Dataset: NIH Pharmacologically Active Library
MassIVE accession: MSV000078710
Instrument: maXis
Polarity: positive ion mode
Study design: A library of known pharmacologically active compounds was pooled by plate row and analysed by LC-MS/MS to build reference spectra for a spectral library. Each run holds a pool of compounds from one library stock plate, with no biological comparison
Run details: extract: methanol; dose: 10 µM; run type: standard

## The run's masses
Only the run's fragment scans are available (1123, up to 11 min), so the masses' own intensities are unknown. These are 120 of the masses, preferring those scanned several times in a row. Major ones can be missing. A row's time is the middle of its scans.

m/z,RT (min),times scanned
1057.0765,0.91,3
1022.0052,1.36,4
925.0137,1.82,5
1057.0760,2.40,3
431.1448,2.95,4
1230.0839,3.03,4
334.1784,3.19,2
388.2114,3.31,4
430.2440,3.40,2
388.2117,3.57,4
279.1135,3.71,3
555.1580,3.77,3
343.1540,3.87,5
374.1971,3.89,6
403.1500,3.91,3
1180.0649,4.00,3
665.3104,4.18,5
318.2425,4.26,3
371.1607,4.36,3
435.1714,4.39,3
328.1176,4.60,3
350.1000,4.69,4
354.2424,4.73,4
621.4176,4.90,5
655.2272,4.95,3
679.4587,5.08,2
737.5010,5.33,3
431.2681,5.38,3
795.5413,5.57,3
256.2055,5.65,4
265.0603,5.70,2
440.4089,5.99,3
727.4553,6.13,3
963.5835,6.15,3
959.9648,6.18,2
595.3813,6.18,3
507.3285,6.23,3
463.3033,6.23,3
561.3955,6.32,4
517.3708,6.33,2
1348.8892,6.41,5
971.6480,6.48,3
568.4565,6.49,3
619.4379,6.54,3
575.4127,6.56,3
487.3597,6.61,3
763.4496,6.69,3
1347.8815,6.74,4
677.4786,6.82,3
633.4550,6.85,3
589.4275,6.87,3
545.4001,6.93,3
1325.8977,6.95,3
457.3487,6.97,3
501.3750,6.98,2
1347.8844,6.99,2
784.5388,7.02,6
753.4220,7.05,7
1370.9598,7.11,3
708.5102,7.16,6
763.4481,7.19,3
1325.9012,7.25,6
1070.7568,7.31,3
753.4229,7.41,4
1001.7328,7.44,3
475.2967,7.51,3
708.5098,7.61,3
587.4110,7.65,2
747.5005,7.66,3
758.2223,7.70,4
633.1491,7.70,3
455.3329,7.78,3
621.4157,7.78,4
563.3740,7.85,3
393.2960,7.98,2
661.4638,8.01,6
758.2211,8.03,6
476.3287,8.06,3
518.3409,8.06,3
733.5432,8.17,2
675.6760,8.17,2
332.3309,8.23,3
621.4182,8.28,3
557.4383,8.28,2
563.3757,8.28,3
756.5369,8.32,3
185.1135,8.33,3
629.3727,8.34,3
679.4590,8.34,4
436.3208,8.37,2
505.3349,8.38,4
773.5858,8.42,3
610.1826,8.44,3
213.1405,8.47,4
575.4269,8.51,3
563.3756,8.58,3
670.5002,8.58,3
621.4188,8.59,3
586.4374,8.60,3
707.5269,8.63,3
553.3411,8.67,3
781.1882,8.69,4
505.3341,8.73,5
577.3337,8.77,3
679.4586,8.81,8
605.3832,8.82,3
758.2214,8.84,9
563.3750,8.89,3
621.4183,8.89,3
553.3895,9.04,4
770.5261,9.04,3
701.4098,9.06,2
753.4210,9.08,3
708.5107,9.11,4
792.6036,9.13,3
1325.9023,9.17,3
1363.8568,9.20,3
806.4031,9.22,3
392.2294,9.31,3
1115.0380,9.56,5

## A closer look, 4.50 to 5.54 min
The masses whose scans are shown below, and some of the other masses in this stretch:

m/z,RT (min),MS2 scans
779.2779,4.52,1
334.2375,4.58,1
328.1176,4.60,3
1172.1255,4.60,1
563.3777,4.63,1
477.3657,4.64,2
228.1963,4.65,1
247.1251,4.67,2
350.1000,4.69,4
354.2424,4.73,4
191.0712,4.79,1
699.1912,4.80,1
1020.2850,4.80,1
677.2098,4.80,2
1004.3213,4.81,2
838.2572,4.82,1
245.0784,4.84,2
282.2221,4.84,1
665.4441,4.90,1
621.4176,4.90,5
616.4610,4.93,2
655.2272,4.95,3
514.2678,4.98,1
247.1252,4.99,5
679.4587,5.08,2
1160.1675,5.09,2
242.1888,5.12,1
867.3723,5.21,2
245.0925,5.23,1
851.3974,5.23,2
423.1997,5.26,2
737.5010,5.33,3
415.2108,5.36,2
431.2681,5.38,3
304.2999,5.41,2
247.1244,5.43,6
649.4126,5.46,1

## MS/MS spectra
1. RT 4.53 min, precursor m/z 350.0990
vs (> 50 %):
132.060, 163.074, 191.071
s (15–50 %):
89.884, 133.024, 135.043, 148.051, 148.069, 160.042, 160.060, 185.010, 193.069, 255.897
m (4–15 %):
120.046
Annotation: Tentatively tranilast, COc1ccc(C=CC(=O)Nc2ccccc2C(=O)O)cc1OC or a related isomer (C18H17NO5, [M+Na]+).
Peaks:
m/z 120.046 C7H6NO+
m/z 133.024 C6H6NaO2+
m/z 160.060 C6H10NO4+
m/z 191.071 C11H11O3+
Candidates for C18H17NO5 [M+Na]+, with the chance of each:
0.35 tranilast, COc1ccc(C=CC(=O)Nc2ccccc2C(=O)O)cc1OC
0.24 COc1ccc(C=CC(=O)Nc2ccc(C(=O)O)cc2)cc1OC
0.11 COc1ccc(C=CC(=O)Nc2cccc(C(=O)O)c2)cc1OC
0.07 COc1ccc(C=CC(=O)NC(=O)c2ccccc2O)cc1OC
0.23 not listed

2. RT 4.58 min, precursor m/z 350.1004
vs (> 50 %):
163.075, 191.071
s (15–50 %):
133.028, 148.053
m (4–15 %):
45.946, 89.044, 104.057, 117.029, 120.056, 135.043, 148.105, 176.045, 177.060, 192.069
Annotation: C18H17NNaO5+; most likely C18H17NO5 as [M+Na]+. No structure assigned.
Peaks:
m/z 117.029 C6H6NaO+
m/z 133.028 C8H5O2+
m/z 163.075 C10H11O2+
m/z 176.045 C11H7NNa+
m/z 191.071 C11H11O3+
Candidates for C18H17NO5 [M+Na]+, with the chance of each:
0.21 COc1ccc(C=CC(=O)Nc2ccc(C(=O)O)cc2)cc1OC
0.18 tranilast, COc1ccc(C=CC(=O)Nc2ccccc2C(=O)O)cc1OC
0.06 COc1ccc(C=CC(=O)NC(=O)c2ccccc2O)cc1OC
0.55 not listed

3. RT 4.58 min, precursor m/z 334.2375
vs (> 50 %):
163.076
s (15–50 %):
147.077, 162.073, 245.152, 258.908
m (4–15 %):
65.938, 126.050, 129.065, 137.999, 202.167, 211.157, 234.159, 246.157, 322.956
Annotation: Tentative composition C20H32NO3+. Much of the strong signal is not assigned to this ion.

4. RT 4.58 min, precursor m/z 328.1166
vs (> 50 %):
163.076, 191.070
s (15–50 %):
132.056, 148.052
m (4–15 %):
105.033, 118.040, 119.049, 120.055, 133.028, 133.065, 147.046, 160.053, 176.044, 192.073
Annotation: Ion formula C18H18NO5+; adduct and structure open.
Peaks:
m/z 105.033 C7H5O+
m/z 119.049 C8H7O+
m/z 133.028 C8H5O2+
m/z 133.065 C9H9O+
m/z 163.076 C10H11O2+
m/z 191.070 C11H11O3+

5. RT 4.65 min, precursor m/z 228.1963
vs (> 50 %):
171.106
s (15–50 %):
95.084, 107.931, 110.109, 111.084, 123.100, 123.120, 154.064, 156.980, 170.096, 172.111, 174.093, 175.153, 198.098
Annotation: Tentative composition C13H26NO2+. Much of the strong signal is not assigned to this ion.

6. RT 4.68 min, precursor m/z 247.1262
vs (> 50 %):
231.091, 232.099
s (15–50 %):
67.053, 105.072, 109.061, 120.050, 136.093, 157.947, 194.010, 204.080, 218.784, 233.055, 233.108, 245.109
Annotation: Ion formula C17H15N2+; adduct and structure open. A better scan would help confirm this.

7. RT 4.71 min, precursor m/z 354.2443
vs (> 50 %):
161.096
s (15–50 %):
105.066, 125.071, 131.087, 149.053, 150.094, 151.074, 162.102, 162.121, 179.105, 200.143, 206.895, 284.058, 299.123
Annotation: Tentative composition C23H32NO2+. Much of the strong signal is not assigned to this ion.

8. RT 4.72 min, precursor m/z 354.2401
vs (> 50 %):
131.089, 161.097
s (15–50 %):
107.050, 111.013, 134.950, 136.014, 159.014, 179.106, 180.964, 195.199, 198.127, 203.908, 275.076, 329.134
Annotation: Tentative composition C23H32NO2+. A better scan would help confirm this. Much of the strong signal is not assigned to this ion.

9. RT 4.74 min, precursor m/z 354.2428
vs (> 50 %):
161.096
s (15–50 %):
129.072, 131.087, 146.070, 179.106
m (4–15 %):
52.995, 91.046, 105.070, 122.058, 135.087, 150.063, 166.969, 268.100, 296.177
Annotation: C23H32NO2+; most likely C23H31NO2 as [M+H]+. No structure assigned. Much of the strong signal is not assigned to this ion.

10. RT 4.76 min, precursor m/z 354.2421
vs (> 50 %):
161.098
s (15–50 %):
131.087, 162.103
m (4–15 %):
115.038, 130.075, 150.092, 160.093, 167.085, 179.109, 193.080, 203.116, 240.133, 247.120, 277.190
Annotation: Tentative composition C23H32NO2+.

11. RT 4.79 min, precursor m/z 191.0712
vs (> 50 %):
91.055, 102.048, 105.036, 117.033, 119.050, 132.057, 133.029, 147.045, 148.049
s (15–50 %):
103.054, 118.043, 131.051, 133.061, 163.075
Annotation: Ion formula C11H11O3+; adduct and structure open. Possibly formed in the source.
Peaks:
m/z 91.055 C7H7+
m/z 103.054 C8H7+ (loss of C3H4O3)
m/z 117.033 C8H5O+ (loss of C3H6O2)
m/z 119.050 C8H7O+ (loss of C3H4O2)
m/z 133.029 C8H5O2+ (loss of C3H6O)
m/z 147.045 C9H7O2+ (loss of C2H4O)
m/z 163.075 C10H11O2+ (loss of CO)

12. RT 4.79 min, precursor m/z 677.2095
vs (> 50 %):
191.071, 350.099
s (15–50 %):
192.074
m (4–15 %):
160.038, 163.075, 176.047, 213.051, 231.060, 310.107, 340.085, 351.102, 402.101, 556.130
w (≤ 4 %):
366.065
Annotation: Tentatively tranilast, COc1ccc(C=CC(=O)Nc2ccccc2C(=O)O)cc1OC (C18H17NO5, [2M+Na]+). Another ion of the same compound would help confirm this.
Peaks:
m/z 163.075 C10H11O2+
m/z 191.071 C11H11O3+
m/z 556.130 C32H23NNaO7+

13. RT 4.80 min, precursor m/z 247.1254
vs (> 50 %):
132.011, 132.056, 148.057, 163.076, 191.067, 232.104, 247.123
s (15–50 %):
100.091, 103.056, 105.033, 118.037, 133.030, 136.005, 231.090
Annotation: Tentative composition C17H15N2+. A better scan would help confirm this. Much of the strong signal is not assigned to this ion.

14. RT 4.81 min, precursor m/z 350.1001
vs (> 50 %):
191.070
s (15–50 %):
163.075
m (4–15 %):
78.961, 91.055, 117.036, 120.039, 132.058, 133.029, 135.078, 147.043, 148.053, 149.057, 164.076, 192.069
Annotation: Tentatively tranilast, COc1ccc(C=CC(=O)Nc2ccccc2C(=O)O)cc1OC (C18H17NO5, [M+Na]+).
Peaks:
m/z 91.055 C7H7+
m/z 133.029 C8H5O2+
m/z 147.043 C9H7O2+
m/z 149.057 C7H10NaO2+
m/z 163.075 C10H11O2+
m/z 191.070 C11H11O3+
Candidates for C18H17NO5 [M+Na]+, with the chance of each:
0.58 tranilast, COc1ccc(C=CC(=O)Nc2ccccc2C(=O)O)cc1OC
0.10 COc1ccc(C=CC(=O)Nc2ccc(C(=O)O)cc2)cc1OC
0.07 COc1ccc(C=CC(=O)Nc2cccc(C(=O)O)c2)cc1OC
0.25 not listed

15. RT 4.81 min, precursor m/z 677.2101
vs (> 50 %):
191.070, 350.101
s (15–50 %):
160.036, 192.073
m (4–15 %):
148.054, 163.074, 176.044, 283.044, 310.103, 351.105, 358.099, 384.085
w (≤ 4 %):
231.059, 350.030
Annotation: Tentatively tranilast, COc1ccc(C=CC(=O)Nc2ccccc2C(=O)O)cc1OC (C18H17NO5, [2M+Na]+). Another ion of the same compound would help confirm this.
Peaks:
m/z 160.036 C7H7NNaO2+
m/z 191.070 C11H11O3+

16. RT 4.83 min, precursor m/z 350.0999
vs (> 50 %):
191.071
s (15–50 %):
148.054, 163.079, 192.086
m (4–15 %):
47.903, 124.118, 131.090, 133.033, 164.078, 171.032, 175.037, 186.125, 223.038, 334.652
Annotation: Tentative composition C18H17NNaO5+. A better scan would help confirm this.

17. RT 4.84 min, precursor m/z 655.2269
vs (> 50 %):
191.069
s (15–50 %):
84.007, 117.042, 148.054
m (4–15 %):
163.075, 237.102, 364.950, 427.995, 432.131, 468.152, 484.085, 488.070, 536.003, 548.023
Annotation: Tentatively tranilast, COc1ccc(C=CC(=O)Nc2ccccc2C(=O)O)cc1OC or a related isomer (C18H17NO5, [2M+H]+). Another ion of the same compound would help confirm this.
Peaks:
m/z 84.007 C3H2NO2+
m/z 163.075 C10H11O2+
m/z 191.069 C11H11O3+
m/z 237.102 C15H13N2O+

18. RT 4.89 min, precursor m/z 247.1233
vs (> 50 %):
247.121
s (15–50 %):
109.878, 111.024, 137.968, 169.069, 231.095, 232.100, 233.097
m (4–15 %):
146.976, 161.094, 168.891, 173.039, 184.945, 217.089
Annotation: C17H15N2+; most likely C17H14N2 as [M+H]+. No structure assigned.

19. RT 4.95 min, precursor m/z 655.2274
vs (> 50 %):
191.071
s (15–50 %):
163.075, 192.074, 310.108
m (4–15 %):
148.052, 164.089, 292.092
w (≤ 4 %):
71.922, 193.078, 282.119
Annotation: Tentative composition C36H35N2O10+.
Peaks:
m/z 163.075 C10H11O2+
m/z 191.071 C11H11O3+
m/z 310.108 C18H16NO4+

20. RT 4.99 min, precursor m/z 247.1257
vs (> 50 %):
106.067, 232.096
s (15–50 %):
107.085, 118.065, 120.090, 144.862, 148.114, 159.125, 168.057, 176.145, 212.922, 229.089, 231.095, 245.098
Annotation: Tentative composition C17H15N2+. A better scan would help confirm this. Much of the strong signal is not assigned to this ion.

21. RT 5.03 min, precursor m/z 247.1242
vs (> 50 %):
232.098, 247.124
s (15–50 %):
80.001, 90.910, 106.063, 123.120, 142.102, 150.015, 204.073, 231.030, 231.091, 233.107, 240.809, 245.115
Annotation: Tentative composition C17H15N2+. A better scan would help confirm this. Much of the strong signal is not assigned to this ion.

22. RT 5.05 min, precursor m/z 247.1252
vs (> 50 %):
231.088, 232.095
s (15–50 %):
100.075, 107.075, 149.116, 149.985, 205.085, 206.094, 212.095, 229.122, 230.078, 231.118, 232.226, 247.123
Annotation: Tentative composition C17H15N2+. Much of the strong signal is not assigned to this ion.

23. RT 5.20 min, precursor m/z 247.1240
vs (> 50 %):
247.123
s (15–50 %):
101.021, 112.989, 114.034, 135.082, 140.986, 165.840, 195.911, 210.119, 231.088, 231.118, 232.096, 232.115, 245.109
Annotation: Ion formula C17H15N2+; adduct and structure open. A better scan would help confirm this. Much of the strong signal is not assigned to this ion.

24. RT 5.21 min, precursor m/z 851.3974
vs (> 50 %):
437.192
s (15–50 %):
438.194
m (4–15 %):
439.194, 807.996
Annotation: Tentative composition C48H60NaO12+.

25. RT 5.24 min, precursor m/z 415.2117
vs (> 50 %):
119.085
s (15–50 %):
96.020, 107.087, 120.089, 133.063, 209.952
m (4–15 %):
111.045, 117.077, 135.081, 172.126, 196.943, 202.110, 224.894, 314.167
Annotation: Tentative composition C24H31O6+. A better scan would help confirm this.
Peaks:
m/z 111.045 C6H7O2+
m/z 119.085 C9H11+
m/z 133.063 C9H9O+
m/z 135.081 C9H11O+

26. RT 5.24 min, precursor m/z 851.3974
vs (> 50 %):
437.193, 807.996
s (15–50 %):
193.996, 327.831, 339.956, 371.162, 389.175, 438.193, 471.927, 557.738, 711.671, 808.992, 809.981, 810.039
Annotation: Tentative composition C48H60NaO12+. A better scan would help confirm this. Much of the strong signal is not assigned to this ion.

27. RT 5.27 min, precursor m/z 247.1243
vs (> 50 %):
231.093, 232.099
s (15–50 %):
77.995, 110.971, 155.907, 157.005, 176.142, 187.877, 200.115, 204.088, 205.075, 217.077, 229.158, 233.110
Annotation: C17H15N2+; most likely C17H14N2 as [M+H]+. No structure assigned.

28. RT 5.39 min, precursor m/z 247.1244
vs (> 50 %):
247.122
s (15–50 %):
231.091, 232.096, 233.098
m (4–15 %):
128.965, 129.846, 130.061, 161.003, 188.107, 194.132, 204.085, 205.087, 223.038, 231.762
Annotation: Tentative composition C17H15N2+.

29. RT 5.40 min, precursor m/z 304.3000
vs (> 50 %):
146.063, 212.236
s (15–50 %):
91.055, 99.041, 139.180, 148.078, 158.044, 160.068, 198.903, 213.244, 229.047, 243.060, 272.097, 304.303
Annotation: Ion formula C21H38N+; adduct and structure open. Much of the strong signal is not assigned to this ion.

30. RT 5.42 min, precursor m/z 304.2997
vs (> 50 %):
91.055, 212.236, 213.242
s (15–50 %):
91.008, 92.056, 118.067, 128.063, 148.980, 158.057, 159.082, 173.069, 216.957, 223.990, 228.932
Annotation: Tentatively Benzododecinium, CCCCCCCCCCCC[N+](C)(C)Cc1ccccc1 or a related isomer (C21H38N, [M]+). Much of the strong signal is not assigned to this ion.

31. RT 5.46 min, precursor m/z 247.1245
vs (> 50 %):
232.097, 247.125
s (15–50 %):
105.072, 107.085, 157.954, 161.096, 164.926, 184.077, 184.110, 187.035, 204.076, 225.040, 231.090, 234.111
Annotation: Tentative composition C17H15N2+. Much of the strong signal is not assigned to this ion.

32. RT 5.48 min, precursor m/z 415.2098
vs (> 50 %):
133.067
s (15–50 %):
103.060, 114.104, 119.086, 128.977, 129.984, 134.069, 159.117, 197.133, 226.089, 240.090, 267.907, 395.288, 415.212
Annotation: Tentative composition C22H32NaO6+. A better scan would help confirm this. Much of the strong signal is not assigned to this ion.

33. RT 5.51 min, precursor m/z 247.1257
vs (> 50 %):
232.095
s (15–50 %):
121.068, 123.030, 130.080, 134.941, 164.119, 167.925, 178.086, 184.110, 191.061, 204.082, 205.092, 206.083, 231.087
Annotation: Tentative composition C17H15N2+. A better scan would help confirm this. Much of the strong signal is not assigned to this ion.

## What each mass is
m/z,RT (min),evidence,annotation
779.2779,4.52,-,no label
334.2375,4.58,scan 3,tentatively C20H32NO3+ (the spectrum may be mixed)
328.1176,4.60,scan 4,C18H18NO5+
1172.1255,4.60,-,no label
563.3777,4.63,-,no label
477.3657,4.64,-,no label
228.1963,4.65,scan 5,tentatively C13H26NO2+ (the spectrum may be mixed)
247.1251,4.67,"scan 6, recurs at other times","probably C17H15N2+ (perhaps background, or a peak's tail)"
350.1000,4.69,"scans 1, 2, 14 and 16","tentatively tranilast or an isomer, C18H17NO5 [M+Na]+"
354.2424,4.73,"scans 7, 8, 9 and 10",probably C23H31NO2 [M+H]+ (the spectrum may be mixed)
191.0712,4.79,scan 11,C11H11O3+
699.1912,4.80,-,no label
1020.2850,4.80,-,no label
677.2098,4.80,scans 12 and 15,"tentatively tranilast, C18H17NO5 [2M+Na]+"
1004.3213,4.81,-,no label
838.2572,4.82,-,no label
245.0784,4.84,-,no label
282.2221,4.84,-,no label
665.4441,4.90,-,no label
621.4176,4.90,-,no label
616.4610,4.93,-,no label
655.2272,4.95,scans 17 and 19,"tentatively tranilast or an isomer, C18H17NO5 [2M+H]+"
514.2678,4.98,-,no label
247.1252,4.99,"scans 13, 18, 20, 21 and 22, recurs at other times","probably C17H14N2 [M+H]+ (perhaps background, or a peak's tail)"
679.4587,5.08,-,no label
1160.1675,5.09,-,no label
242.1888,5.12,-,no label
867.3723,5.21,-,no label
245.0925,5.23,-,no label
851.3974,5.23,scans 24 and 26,tentatively C48H60NaO12+
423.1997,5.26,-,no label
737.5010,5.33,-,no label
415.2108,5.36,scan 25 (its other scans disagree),tentatively C24H31O6+
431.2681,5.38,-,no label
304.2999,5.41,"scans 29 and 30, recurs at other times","tentatively Benzododecinium or an isomer, C21H38N [M]+ (the spectrum may be mixed), usually a lab contaminant (perhaps background, or a peak's tail)"
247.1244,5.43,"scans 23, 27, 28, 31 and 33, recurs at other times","probably C17H14N2 [M+H]+ (perhaps background, or a peak's tail)"
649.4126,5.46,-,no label